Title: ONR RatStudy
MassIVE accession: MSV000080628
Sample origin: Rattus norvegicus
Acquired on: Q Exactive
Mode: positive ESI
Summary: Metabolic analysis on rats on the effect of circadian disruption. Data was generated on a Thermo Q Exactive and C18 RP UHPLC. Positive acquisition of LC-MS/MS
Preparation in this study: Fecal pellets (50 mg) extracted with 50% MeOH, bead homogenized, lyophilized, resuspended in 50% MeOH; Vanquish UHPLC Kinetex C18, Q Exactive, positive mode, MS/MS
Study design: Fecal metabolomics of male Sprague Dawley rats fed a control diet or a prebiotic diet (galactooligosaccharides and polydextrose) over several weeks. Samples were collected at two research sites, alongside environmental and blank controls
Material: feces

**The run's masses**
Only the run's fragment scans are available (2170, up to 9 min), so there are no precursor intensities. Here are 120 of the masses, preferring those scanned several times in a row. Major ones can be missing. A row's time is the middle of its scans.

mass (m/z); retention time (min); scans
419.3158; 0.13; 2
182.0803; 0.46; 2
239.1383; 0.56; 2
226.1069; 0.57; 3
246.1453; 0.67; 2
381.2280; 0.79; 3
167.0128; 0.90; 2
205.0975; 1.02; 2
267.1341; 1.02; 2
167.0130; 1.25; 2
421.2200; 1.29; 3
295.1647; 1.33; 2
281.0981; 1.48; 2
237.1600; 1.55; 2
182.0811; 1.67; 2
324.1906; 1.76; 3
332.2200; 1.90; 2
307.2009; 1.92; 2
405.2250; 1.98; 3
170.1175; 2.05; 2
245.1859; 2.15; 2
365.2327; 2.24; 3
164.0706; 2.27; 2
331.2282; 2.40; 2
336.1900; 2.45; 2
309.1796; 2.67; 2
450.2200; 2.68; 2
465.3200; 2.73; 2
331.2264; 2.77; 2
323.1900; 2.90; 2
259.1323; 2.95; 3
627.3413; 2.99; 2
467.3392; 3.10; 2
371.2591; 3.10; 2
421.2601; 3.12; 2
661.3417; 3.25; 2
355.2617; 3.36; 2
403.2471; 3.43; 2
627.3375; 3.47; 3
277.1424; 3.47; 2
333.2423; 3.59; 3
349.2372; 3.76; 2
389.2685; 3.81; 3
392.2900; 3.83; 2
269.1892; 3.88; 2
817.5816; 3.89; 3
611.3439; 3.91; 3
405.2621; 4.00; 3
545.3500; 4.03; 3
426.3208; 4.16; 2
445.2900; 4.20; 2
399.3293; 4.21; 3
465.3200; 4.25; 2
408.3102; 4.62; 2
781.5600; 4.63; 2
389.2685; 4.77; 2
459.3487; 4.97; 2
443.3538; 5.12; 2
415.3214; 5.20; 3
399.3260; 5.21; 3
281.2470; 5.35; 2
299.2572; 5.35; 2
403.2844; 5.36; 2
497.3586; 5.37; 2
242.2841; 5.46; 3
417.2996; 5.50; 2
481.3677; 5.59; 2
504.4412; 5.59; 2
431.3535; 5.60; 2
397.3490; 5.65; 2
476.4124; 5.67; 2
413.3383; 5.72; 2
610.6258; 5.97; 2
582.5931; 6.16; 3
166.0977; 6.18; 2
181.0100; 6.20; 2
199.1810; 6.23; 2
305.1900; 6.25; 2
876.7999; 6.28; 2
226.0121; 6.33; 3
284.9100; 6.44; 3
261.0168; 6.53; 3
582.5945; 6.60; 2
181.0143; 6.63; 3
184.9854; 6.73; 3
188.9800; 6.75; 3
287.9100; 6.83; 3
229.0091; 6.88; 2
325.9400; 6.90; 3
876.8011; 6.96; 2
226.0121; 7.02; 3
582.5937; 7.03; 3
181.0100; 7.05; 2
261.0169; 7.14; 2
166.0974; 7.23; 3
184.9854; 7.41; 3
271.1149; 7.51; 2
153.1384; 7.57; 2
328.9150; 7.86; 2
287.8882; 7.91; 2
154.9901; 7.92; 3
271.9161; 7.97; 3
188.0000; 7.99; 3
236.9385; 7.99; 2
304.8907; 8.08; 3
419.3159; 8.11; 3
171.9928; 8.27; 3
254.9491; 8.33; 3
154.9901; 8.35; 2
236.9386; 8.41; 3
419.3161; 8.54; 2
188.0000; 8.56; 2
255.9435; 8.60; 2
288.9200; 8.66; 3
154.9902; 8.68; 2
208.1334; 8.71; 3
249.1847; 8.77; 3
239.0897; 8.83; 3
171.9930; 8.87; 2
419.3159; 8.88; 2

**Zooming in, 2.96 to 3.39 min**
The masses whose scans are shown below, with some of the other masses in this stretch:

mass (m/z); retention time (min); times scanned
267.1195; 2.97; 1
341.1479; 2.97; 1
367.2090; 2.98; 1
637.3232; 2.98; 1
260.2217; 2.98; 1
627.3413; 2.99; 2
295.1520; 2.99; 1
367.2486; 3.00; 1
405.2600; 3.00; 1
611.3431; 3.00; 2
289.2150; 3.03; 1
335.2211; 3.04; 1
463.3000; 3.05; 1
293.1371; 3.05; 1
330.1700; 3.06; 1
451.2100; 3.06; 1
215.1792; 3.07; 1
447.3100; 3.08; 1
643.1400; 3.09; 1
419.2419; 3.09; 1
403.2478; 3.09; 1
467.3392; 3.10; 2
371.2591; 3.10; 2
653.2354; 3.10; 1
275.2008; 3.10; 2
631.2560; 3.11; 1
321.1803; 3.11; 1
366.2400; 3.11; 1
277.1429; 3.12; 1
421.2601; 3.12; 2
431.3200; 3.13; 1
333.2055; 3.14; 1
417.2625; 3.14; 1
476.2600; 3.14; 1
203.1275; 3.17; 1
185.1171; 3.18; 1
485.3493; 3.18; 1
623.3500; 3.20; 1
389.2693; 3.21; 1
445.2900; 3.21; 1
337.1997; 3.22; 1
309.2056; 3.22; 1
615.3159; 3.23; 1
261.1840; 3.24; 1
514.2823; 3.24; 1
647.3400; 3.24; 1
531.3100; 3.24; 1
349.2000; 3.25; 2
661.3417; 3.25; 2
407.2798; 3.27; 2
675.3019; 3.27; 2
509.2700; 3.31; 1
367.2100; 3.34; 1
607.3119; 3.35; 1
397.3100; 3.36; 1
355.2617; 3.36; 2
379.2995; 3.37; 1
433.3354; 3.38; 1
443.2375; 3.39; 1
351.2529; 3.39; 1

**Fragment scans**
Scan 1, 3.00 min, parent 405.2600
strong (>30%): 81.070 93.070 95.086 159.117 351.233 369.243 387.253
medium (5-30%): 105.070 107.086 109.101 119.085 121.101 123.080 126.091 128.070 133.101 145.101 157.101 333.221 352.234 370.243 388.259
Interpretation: By mass alone: 159.117 C12H15+, 157.101 C12H13+, 145.101 C11H13+, 119.085 C9H11+, 109.101 C8H13+, 107.086 C8H11+, 105.070 C8H9+, 95.086 C7H11+, 93.070 C7H9+, 81.070 C6H9+.

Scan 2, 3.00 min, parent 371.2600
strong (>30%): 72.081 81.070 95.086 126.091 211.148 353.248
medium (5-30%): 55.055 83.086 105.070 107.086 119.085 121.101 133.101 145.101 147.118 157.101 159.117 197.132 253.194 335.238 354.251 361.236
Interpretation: Neutral losses: H2O to 353.248, 2 H2O to 335.238. By mass alone: 159.117 C12H15+, 157.101 C12H13+, 147.118 C11H15+, 145.101 C11H13+, 119.085 C9H11+, 107.086 C8H11+, 105.070 C8H9+, 95.086 C7H11+, 83.086 C6H11+, 81.070 C6H9+, 72.081 C4H10N+, 55.055 C4H7+.

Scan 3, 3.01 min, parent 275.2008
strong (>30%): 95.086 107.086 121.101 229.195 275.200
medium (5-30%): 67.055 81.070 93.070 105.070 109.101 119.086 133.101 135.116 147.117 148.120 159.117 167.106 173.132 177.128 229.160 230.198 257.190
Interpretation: Ion formula C18H27O2+; adduct and structure open. Estimated probability 1.00.
Annotated peaks:
  275.200 = C18H27O2+ (precursor)
  257.190 = C18H25O+ loss of H2O
  229.195 = C17H25+ loss of CH2O2
  229.160 = C16H21O+ loss of C2H6O
  177.128 = C12H17O+ loss of C6H10O
  173.132 = C13H17+
  167.106 = C10H15O2+
  159.117 = C12H15+
  147.117 = C11H15+
  135.116 = C10H15+
  119.086 = C9H11+
  109.101 = C8H13+
  107.086 = C8H11+
  105.070 = C8H9+
  95.086 = C7H11+
  93.070 = C7H9+
  81.070 = C6H9+
  67.055 = C5H7+

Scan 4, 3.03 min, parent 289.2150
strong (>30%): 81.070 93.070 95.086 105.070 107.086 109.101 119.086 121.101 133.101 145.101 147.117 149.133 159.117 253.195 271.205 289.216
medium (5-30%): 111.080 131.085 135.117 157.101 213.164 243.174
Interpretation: Ion formula C19H29O2+; adduct and structure open. Estimated probability 1.00.
Annotated peaks:
  289.216 = C19H29O2+ (precursor)
  271.205 = C19H27O+ loss of H2O
  253.195 = C19H25+ loss of 2 H2O
  243.174 = C17H23O+ loss of C2H6O
  213.164 = C16H21+ loss of C3H8O2
  159.117 = C12H15+
  157.101 = C12H13+
  149.133 = C11H17+
  147.117 = C11H15+
  145.101 = C11H13+
  135.117 = C10H15+
  131.085 = C10H11+
  119.086 = C9H11+
  111.080 = C7H11O+
  109.101 = C8H13+
  107.086 = C8H11+
  105.070 = C8H9+
  95.086 = C7H11+
  93.070 = C7H9+
  81.070 = C6H9+

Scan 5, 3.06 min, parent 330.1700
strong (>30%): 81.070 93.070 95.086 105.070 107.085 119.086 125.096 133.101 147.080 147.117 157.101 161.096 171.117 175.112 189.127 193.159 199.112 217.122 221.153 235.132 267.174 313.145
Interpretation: Ion formula C19H24NO4+; adduct and structure open. Estimated probability 0.98.
Annotated peaks:
  313.145 = C19H21O4+ loss of NH3
  235.132 = C14H19O3+ loss of C5H5NO
  221.153 = C14H21O2+
  217.122 = C14H17O2+
  199.112 = C14H15O+
  193.159 = C13H21O+
  189.127 = C13H17O+
  175.112 = C12H15O+
  171.117 = C13H15+
  161.096 = C11H13O+
  157.101 = C12H13+
  147.117 = C11H15+
  147.080 = C10H11O+
  125.096 = C8H13O+
  119.086 = C9H11+
  107.085 = C8H11+
  105.070 = C8H9+
  95.086 = C7H11+
  93.070 = C7H9+
  81.070 = C6H9+

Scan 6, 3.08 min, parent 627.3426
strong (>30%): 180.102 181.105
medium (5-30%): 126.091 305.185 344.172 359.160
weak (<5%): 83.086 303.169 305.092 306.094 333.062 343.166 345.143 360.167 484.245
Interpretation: Likely formula C33H46N4O8 ([M+H]+, ion C33H47N4O8+). This scan alone may not settle the call. Estimated probability 0.76.
Annotated peaks:
  359.160 = C19H23N2O5+
  345.143 = C18H21N2O5+
  344.172 = C16H26NO7+
  306.094 = C10H16N3O8+
  305.185 = C17H25N2O3+
  180.102 = C10H14NO2+
  126.091 = C7H12NO+

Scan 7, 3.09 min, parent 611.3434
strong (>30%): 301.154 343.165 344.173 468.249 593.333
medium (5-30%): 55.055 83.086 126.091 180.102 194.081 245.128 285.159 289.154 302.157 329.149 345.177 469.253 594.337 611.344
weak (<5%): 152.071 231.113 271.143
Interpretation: Likely formula C33H46N4O7 ([M+H]+, ion C33H47N4O7+). Estimated probability 0.97. Class: Tetrapyrroles and derivatives.
Annotated peaks:
  611.344 = C33H47N4O7+ (precursor)
  593.333 = C33H45N4O6+ loss of H2O
  468.249 = C26H34N3O5+
  343.165 = C19H23N2O4+
  329.149 = C18H21N2O4+
  301.154 = C17H21N2O3+
  289.154 = C16H21N2O3+
  285.159 = C17H21N2O2+
  245.128 = C14H17N2O2+
  194.081 = C10H12NO3+
  180.102 = C10H14NO2+
  126.091 = C7H12NO+
  83.086 = C6H11+
  55.055 = C4H7+

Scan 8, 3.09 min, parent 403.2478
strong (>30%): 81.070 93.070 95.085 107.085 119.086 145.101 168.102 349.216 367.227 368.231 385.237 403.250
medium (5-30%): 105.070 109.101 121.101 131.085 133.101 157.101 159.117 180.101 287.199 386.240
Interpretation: Neutral losses: H2O to 385.237, 2 H2O to 367.227, 3 H2O to 349.216. By mass alone: 159.117 C12H15+, 157.101 C12H13+, 145.101 C11H13+, 131.085 C10H11+, 119.086 C9H11+, 109.101 C8H13+, 107.085 C8H11+, 105.070 C8H9+, 95.085 C7H11+, 93.070 C7H9+, 81.070 C6H9+.

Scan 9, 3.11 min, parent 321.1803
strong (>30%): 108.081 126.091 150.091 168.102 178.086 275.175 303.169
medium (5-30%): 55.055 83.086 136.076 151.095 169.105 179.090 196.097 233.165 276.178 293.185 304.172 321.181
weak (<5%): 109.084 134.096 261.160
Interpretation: Ion formula C17H25N2O4+; adduct and structure open. Estimated probability 1.00.
Annotated peaks:
  321.181 = C17H25N2O4+ (precursor)
  303.169 = C17H23N2O3+ loss of H2O
  293.185 = C16H25N2O3+ loss of CO
  275.175 = C16H23N2O2+ loss of CH2O2
  233.165 = C14H21N2O+ loss of C3H4O3
  196.097 = C10H14NO3+
  178.086 = C10H12NO2+
  168.102 = C9H14NO2+
  150.091 = C9H12NO+
  136.076 = C8H10NO+
  126.091 = C7H12NO+
  108.081 = C7H10N+
  83.086 = C6H11+
  55.055 = C4H7+

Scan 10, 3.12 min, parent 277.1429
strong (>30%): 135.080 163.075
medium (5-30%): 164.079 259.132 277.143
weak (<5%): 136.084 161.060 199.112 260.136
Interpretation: Ion formula C16H21O4+; adduct and structure open. Estimated probability 0.99.
Annotated peaks:
  277.143 = C16H21O4+ (precursor)
  259.132 = C16H19O3+ loss of H2O
  163.075 = C10H11O2+
  161.060 = C10H9O2+
  135.080 = C9H11O+

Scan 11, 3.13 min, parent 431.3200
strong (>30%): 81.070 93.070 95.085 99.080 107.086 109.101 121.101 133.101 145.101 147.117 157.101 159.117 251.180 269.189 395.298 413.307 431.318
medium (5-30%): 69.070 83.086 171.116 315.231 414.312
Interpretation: Neutral losses: 2 H2O to 395.298. By mass alone: 159.117 C12H15+, 157.101 C12H13+, 147.117 C11H15+, 145.101 C11H13+, 109.101 C8H13+, 107.086 C8H11+, 95.085 C7H11+, 93.070 C7H9+, 83.086 C6H11+, 81.070 C6H9+, 69.070 C5H9+.

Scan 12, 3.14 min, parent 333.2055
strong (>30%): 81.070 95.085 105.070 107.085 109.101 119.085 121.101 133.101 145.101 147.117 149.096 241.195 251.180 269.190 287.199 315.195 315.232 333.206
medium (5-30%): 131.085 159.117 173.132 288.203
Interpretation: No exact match. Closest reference: a known compound, C=C1CCC2C(C)(C(=O)O)CCCC2(C)C1CCC(=CCO)CO ([M+H-H2O]+ 319.2268), shifted by +13.9793 (+O -H2). Ion formula C20H29O4+. The formula is firmer than the structure.
Annotated peaks:
  333.206 = C20H29O4+ (precursor)
  315.195 = C20H27O3+ loss of H2O
  287.199 = C19H27O2+ loss of CH2O2
  269.190 = C19H25O+ loss of CH2O2 + H2O
  173.132 = C13H17+
  159.117 = C12H15+
  149.096 = C10H13O+
  147.117 = C11H15+
  145.101 = C11H13+
  131.085 = C10H11+
  119.085 = C9H11+
  109.101 = C8H13+
  107.085 = C8H11+
  105.070 = C8H9+
  95.085 = C7H11+
  81.070 = C6H9+

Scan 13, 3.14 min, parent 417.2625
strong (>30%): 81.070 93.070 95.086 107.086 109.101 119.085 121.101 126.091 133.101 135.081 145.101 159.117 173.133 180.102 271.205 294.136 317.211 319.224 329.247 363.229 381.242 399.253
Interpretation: Ion formula C25H37O5+; adduct and structure open. Estimated probability 0.99.
Annotated peaks:
  399.253 = C25H35O4+ loss of H2O
  381.242 = C25H33O3+ loss of 2 H2O
  363.229 = C25H31O2+ loss of 3 H2O
  329.247 = C22H33O2+ loss of C3H4O3
  317.211 = C20H29O3+
  271.205 = C19H27O+
  173.133 = C13H17+
  159.117 = C12H15+
  145.101 = C11H13+
  135.081 = C9H11O+
  119.085 = C9H11+
  109.101 = C8H13+
  107.086 = C8H11+
  95.086 = C7H11+
  93.070 = C7H9+
  81.070 = C6H9+

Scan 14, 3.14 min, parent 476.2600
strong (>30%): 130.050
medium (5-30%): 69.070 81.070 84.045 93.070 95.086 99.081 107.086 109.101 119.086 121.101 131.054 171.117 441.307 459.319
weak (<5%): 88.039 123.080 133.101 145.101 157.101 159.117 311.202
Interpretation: By mass alone: 171.117 C13H15+, 130.050 C5H8NO3+, 119.086 C9H11+, 109.101 C8H13+, 107.086 C8H11+, 95.086 C7H11+, 93.070 C7H9+, 84.045 C4H6NO+, 81.070 C6H9+, 69.070 C5H9+.

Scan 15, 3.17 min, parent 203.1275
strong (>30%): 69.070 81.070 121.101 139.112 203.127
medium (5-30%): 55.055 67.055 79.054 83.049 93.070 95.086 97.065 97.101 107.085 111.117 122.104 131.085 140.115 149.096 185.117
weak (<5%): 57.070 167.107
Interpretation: Sebacic acid, C10H18O4, [M+H]+, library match (level 2). SMILES O=C(O)CCCCCCCCC(=O)O.
Annotated peaks:
  203.127 = C10H19O4+ (precursor)
  149.096 = C10H13O+ loss of 3 H2O
  139.112 = C9H15O+ loss of CH2O2 + H2O
  131.085 = C10H11+
  111.117 = C8H15+ loss of C2H4O4
  107.085 = C8H11+
  97.101 = C7H13+
  97.065 = C6H9O+
  95.086 = C7H11+
  93.070 = C7H9+
  83.049 = C5H7O+
  81.070 = C6H9+
  79.054 = C6H7+
  69.070 = C5H9+
  67.055 = C5H7+
  55.055 = C4H7+

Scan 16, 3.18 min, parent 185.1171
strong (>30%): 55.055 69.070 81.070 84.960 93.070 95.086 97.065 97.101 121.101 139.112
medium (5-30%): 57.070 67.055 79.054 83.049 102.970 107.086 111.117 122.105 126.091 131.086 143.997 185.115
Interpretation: Appears at about the same time as scan 15, and the two masses fit one molecule, C10H18O4, as [M+H]+ there and [M+H-H2O]+ here. The ion is then C10H17O3+.
Annotated peaks:
  185.115 = C10H17O3+ (precursor)
  139.112 = C9H15O+ loss of CH2O2
  131.086 = C10H11+ loss of 3 H2O
  111.117 = C8H15+ loss of C2H2O3
  107.086 = C8H11+ loss of C2H6O3
  97.101 = C7H13+ loss of C3H4O3
  97.065 = C6H9O+ loss of C4H8O2
  95.086 = C7H11+ loss of C3H6O3
  93.070 = C7H9+ loss of C3H8O3
  83.049 = C5H7O+
  81.070 = C6H9+
  79.054 = C6H7+
  69.070 = C5H9+
  67.055 = C5H7+
  57.070 = C4H9+
  55.055 = C4H7+

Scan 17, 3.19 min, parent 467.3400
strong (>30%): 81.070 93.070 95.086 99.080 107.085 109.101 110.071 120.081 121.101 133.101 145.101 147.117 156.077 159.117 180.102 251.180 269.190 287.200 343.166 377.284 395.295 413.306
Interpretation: By mass alone: 159.117 C12H15+, 147.117 C11H15+, 145.101 C11H13+, 120.081 C8H10N+, 109.101 C8H13+, 107.085 C8H11+, 95.086 C7H11+, 93.070 C7H9+, 81.070 C6H9+.

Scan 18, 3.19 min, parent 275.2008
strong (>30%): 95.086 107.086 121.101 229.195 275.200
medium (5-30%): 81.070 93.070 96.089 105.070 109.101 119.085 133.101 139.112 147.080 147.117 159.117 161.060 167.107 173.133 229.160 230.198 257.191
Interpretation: Ion formula C18H27O2+; adduct and structure open. Estimated probability 1.00.
Annotated peaks:
  275.200 = C18H27O2+ (precursor)
  257.191 = C18H25O+ loss of H2O
  229.195 = C17H25+ loss of CH2O2
  229.160 = C16H21O+ loss of C2H6O
  173.133 = C13H17+
  167.107 = C10H15O2+
  161.060 = C10H9O2+
  159.117 = C12H15+
  147.117 = C11H15+
  147.080 = C10H11O+
  139.112 = C9H15O+
  119.085 = C9H11+
  109.101 = C8H13+
  107.086 = C8H11+
  105.070 = C8H9+
  95.086 = C7H11+
  93.070 = C7H9+
  81.070 = C6H9+

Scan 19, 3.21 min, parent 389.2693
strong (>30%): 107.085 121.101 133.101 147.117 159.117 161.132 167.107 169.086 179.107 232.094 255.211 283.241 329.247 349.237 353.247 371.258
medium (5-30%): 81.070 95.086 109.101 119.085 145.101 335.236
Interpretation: Level 3: related to the [M+H-H2O]+ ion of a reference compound, CC(C(O)CC(=O)O)C1CCC2C3C(O)CC4CC(O)CCC4(C)C3CCC12C, with -H2 (-2.0157 Da). Ion formula C24H37O4+. Treat the relationship as a lead only.
Annotated peaks:
  371.258 = C24H35O3+ loss of H2O
  353.247 = C24H33O2+ loss of 2 H2O
  335.236 = C24H31O+ loss of 3 H2O
  283.241 = C21H31+
  255.211 = C19H27+
  179.107 = C11H15O2+
  169.086 = C9H13O3+
  167.107 = C10H15O2+
  161.132 = C12H17+
  159.117 = C12H15+
  147.117 = C11H15+
  145.101 = C11H13+
  119.085 = C9H11+
  109.101 = C8H13+
  107.085 = C8H11+
  95.086 = C7H11+

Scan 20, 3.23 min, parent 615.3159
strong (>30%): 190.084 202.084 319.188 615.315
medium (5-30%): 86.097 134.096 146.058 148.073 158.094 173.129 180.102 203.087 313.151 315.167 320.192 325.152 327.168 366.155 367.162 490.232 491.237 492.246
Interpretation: [M+Na]+ of C33H44N4O6; best candidate, uncertain: Urobilinogen, CCC1=C(C)C(Cc2[nH]c(Cc3[nH]c(CC4NC(=O)C(C)=C4CC)c(C)c3CCC(=O)O)c(CCC(=O)O)c2C)NC1=O. Estimated probability 0.61. Class: Tetrapyrroles and derivatives.
Ranked candidates for C33H44N4O6 [M+Na]+:
  Urobilinogen, CCC1=C(C)C(Cc2[nH]c(Cc3[nH]c(CC4NC(=O)C(C)=C4CC)c(C)c3CCC(=O)O)c(CCC(=O)O)c2C)NC1=O 61%
  CCC1=C(C)C(Cc2[nH]c(Cc3[nH]c(CC4NC(=O)C(CC)=C4C)c(C)c3CCC(=O)O)c(CCC(=O)O)c2C)NC1=O 4%
  other 35%
Annotated peaks:
  615.315 = C33H44N4NaO6+ (precursor)
  491.237 = C32H31N2O3+
  190.084 = C9H13NNaO2+
  180.102 = C10H14NO2+
  173.129 = C8H17N2O2+
  158.094 = C9H13NNa+
  148.073 = C7H11NNaO+
  146.058 = C7H9NNaO+
  134.096 = C9H12N+
  86.097 = C5H12N+

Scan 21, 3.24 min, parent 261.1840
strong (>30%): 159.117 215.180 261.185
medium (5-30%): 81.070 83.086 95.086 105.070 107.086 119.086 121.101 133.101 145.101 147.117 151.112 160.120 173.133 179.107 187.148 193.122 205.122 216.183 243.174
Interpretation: Ion formula C17H25O2+; adduct and structure open. Estimated probability 1.00.
Annotated peaks:
  261.185 = C17H25O2+ (precursor)
  243.174 = C17H23O+ loss of H2O
  215.180 = C16H23+ loss of CH2O2
  205.122 = C13H17O2+ loss of C4H8
  193.122 = C12H17O2+ loss of C5H8
  187.148 = C14H19+ loss of C3H6O2
  179.107 = C11H15O2+ loss of C6H10
  173.133 = C13H17+ loss of C4H8O2
  159.117 = C12H15+
  151.112 = C10H15O+
  147.117 = C11H15+
  145.101 = C11H13+
  119.086 = C9H11+
  107.086 = C8H11+
  105.070 = C8H9+
  95.086 = C7H11+
  83.086 = C6H11+
  81.070 = C6H9+

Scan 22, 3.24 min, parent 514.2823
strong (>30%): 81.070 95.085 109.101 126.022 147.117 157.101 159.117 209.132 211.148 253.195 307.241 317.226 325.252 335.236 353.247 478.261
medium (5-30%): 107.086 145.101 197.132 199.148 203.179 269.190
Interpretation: Likely formula C26H43NO7S ([M+H]+, ion C26H44NO7S+). Estimated probability 0.96. Class: Steroids and steroid derivatives.
Ranked candidates for C26H43NO7S [M+H]+:
  CC(=CCC(=O)NCCS(=O)(=O)O)C1CCC2C3C(O)C(O)C4CC(O)CCC4(C)C3CCC12C (in silico) 20%
  CC(C=CC(=O)NCCS(=O)(=O)O)C1CCC2C3C(O)CC4CC(O)CCC4(C)C3CC(O)C12C (in silico) 3%
  other 77%
Annotated peaks:
  478.261 = C26H40NO5S+ loss of 2 H2O
  353.247 = C24H33O2+
  335.236 = C24H31O+
  325.252 = C23H33O+
  317.226 = C24H29+
  307.241 = C23H31+
  269.190 = C19H25O+
  253.195 = C19H25+
  211.148 = C16H19+
  209.132 = C16H17+
  203.179 = C15H23+
  199.148 = C15H19+
  197.132 = C15H17+
  159.117 = C12H15+
  157.101 = C12H13+
  147.117 = C11H15+
  145.101 = C11H13+
  126.022 = C2H8NO3S+
  109.101 = C8H13+
  107.086 = C8H11+
  95.085 = C7H11+
  81.070 = C6H9+

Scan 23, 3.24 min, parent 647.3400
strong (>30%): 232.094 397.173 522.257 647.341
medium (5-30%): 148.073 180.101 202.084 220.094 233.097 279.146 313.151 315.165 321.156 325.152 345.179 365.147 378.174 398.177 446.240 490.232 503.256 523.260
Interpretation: Likely formula C34H48N4O7 ([M+Na]+, ion C34H48N4NaO7+). Estimated probability 0.81.
Annotated peaks:
  647.341 = C34H48N4NaO7+ (precursor)
  446.240 = C25H33N3NaO3+
  378.174 = C17H27N2NaO6+•
  180.101 = C10H14NO2+
  148.073 = C7H11NNaO+

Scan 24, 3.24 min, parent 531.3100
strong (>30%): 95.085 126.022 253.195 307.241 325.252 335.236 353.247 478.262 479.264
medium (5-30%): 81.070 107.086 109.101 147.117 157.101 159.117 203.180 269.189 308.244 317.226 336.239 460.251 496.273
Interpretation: Comes out with scan 22, and the two masses fit one molecule, C26H43NO7S, as [M+H]+ there and [M+NH4]+ here. [M+NH4]+ of C26H43NO7S; best candidate, uncertain: CC(C=CC(=O)NCCS(=O)(=O)O)C1CCC2C3C(O)C(O)C4CC(O)CCC4(C)C3CCC12C. Estimated probability 0.60. Class: Steroids and steroid derivatives.
Ranked candidates for C26H43NO7S [M+NH4]+:
  CC(C=CC(=O)NCCS(=O)(=O)O)C1CCC2C3C(O)C(O)C4CC(O)CCC4(C)C3CCC12C 60%
  other 40%
Annotated peaks:
  496.273 = C26H42NO6S+ loss of H2O + NH3
  478.262 = C26H40NO5S+ loss of 2 H2O + NH3
  460.251 = C26H38NO4S+
  325.252 = C23H33O+
  269.189 = C19H25O+
  253.195 = C19H25+
  203.180 = C15H23+
  159.117 = C12H15+
  157.101 = C12H13+
  147.117 = C11H15+
  126.022 = C2H8NO3S+
  109.101 = C8H13+
  107.086 = C8H11+
  95.085 = C7H11+
  81.070 = C6H9+

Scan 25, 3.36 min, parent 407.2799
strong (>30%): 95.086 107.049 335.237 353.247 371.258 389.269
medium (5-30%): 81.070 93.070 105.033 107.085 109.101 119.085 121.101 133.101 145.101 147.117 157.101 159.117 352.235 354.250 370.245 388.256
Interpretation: Level 3: C24H38O5 | [M+H]+ | CC(CCC(=O)O)C1CCC2C3C(=O)C(O)C4CC(O)CCC4(C)C3CCC12C or isomer.
Annotated peaks:
  389.269 = C24H37O4+ loss of H2O
  371.258 = C24H35O3+ loss of 2 H2O
  353.247 = C24H33O2+ loss of 3 H2O
  335.237 = C24H31O+
  159.117 = C12H15+
  157.101 = C12H13+
  147.117 = C11H15+
  145.101 = C11H13+
  119.085 = C9H11+
  109.101 = C8H13+
  107.085 = C8H11+
  95.086 = C7H11+
  93.070 = C7H9+
  81.070 = C6H9+

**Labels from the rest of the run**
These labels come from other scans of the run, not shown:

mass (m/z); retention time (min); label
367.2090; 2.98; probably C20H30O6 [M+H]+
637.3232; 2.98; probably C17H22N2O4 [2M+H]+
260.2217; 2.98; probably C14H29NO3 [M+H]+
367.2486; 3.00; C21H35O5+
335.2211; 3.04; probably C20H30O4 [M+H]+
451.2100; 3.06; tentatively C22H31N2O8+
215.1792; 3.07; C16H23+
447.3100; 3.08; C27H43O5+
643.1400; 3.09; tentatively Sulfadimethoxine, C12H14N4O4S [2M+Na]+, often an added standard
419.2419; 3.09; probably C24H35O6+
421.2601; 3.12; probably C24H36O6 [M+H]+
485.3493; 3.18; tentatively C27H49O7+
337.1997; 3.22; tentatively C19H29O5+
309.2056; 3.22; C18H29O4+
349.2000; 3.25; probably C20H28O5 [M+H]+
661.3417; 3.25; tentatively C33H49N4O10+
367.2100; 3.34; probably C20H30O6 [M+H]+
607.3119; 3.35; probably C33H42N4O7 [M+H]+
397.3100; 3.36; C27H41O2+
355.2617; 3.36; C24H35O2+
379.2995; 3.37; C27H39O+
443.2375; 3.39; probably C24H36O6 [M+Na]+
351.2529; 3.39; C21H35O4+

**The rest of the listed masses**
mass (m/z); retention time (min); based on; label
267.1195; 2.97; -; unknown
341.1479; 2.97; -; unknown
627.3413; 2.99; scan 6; probably C33H46N4O8 [M+H]+
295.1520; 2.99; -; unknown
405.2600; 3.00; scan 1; unknown
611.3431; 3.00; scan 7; probably C33H46N4O7 [M+H]+
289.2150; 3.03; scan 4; C19H29O2+
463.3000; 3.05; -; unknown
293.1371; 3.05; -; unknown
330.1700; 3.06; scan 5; C19H24NO4+
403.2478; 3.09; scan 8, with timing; probably [M+H-H2O]+ of the molecule that gives 421.2601 (C24H36O6)
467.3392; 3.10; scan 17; unknown
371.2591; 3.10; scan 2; unknown
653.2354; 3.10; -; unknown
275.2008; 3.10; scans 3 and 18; C18H27O2+
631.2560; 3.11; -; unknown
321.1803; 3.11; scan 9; C17H25N2O4+
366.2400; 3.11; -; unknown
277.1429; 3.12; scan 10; C16H21O4+
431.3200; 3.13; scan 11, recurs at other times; unknown (perhaps background, or a peak's tail)
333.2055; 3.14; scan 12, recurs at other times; C20H29O4+ (perhaps background, or a peak's tail)
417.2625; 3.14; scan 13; C25H37O5+
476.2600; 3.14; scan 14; unknown
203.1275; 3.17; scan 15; putatively Sebacic acid, C10H18O4 [M+H]+
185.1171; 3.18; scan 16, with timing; probably [M+H-H2O]+ of the molecule that gives 203.1275 (putatively Sebacic acid)
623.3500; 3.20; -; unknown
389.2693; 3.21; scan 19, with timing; probably [M+H-H2O]+ of the molecule that gives 407.2798 (C24H38O5)
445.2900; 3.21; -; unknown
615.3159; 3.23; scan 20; tentatively Urobilinogen, C33H44N4O6 [M+Na]+
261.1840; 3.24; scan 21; C17H25O2+
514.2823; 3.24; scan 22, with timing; probably [M+H]+ of the molecule that gives 531.3100 (C26H43NO7S)
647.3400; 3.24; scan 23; probably C34H48N4O7 [M+Na]+
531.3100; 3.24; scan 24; tentatively CC(C=CC(=O)NCCS(=O)(=O)O)C1CCC2C3C(O)C(O)C4CC(O)CCC4(C)C3CCC12C, C26H43NO7S [M+NH4]+
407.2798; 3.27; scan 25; tentatively CC(CCC(=O)O)C1CCC2C3C(=O)C(O)C4CC(O)CCC4(C)C3CCC12C or an isomer, C24H38O5 [M+H]+
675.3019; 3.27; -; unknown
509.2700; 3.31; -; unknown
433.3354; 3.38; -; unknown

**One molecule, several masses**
- At 3.12 min, 2 masses probably come from one molecule, C24H36O6: 421.2601 [M+H]+ and 403.2478 [M+H-H2O]+.
- At 3.17 min, 2 masses probably come from one molecule, putatively Sebacic acid (C10H18O4): 203.1275 [M+H]+ and 185.1171 [M+H-H2O]+.
- At 3.24 min, 2 masses probably come from one molecule, tentatively CC(C=CC(=O)NCCS(=O)(=O)O)C1CCC2C3C(O)C(O)C4CC(O)CCC4(C)C3CCC12C (C26H43NO7S): 531.3100 [M+NH4]+ and 514.2823 [M+H]+.
- At 3.27 min, 2 masses probably come from one molecule, tentatively CC(CCC(=O)O)C1CCC2C3C(=O)C(O)C4CC(O)CCC4(C)C3CCC12C or an isomer (C24H38O5): 407.2798 [M+H]+ and 389.2693 [M+H-H2O]+.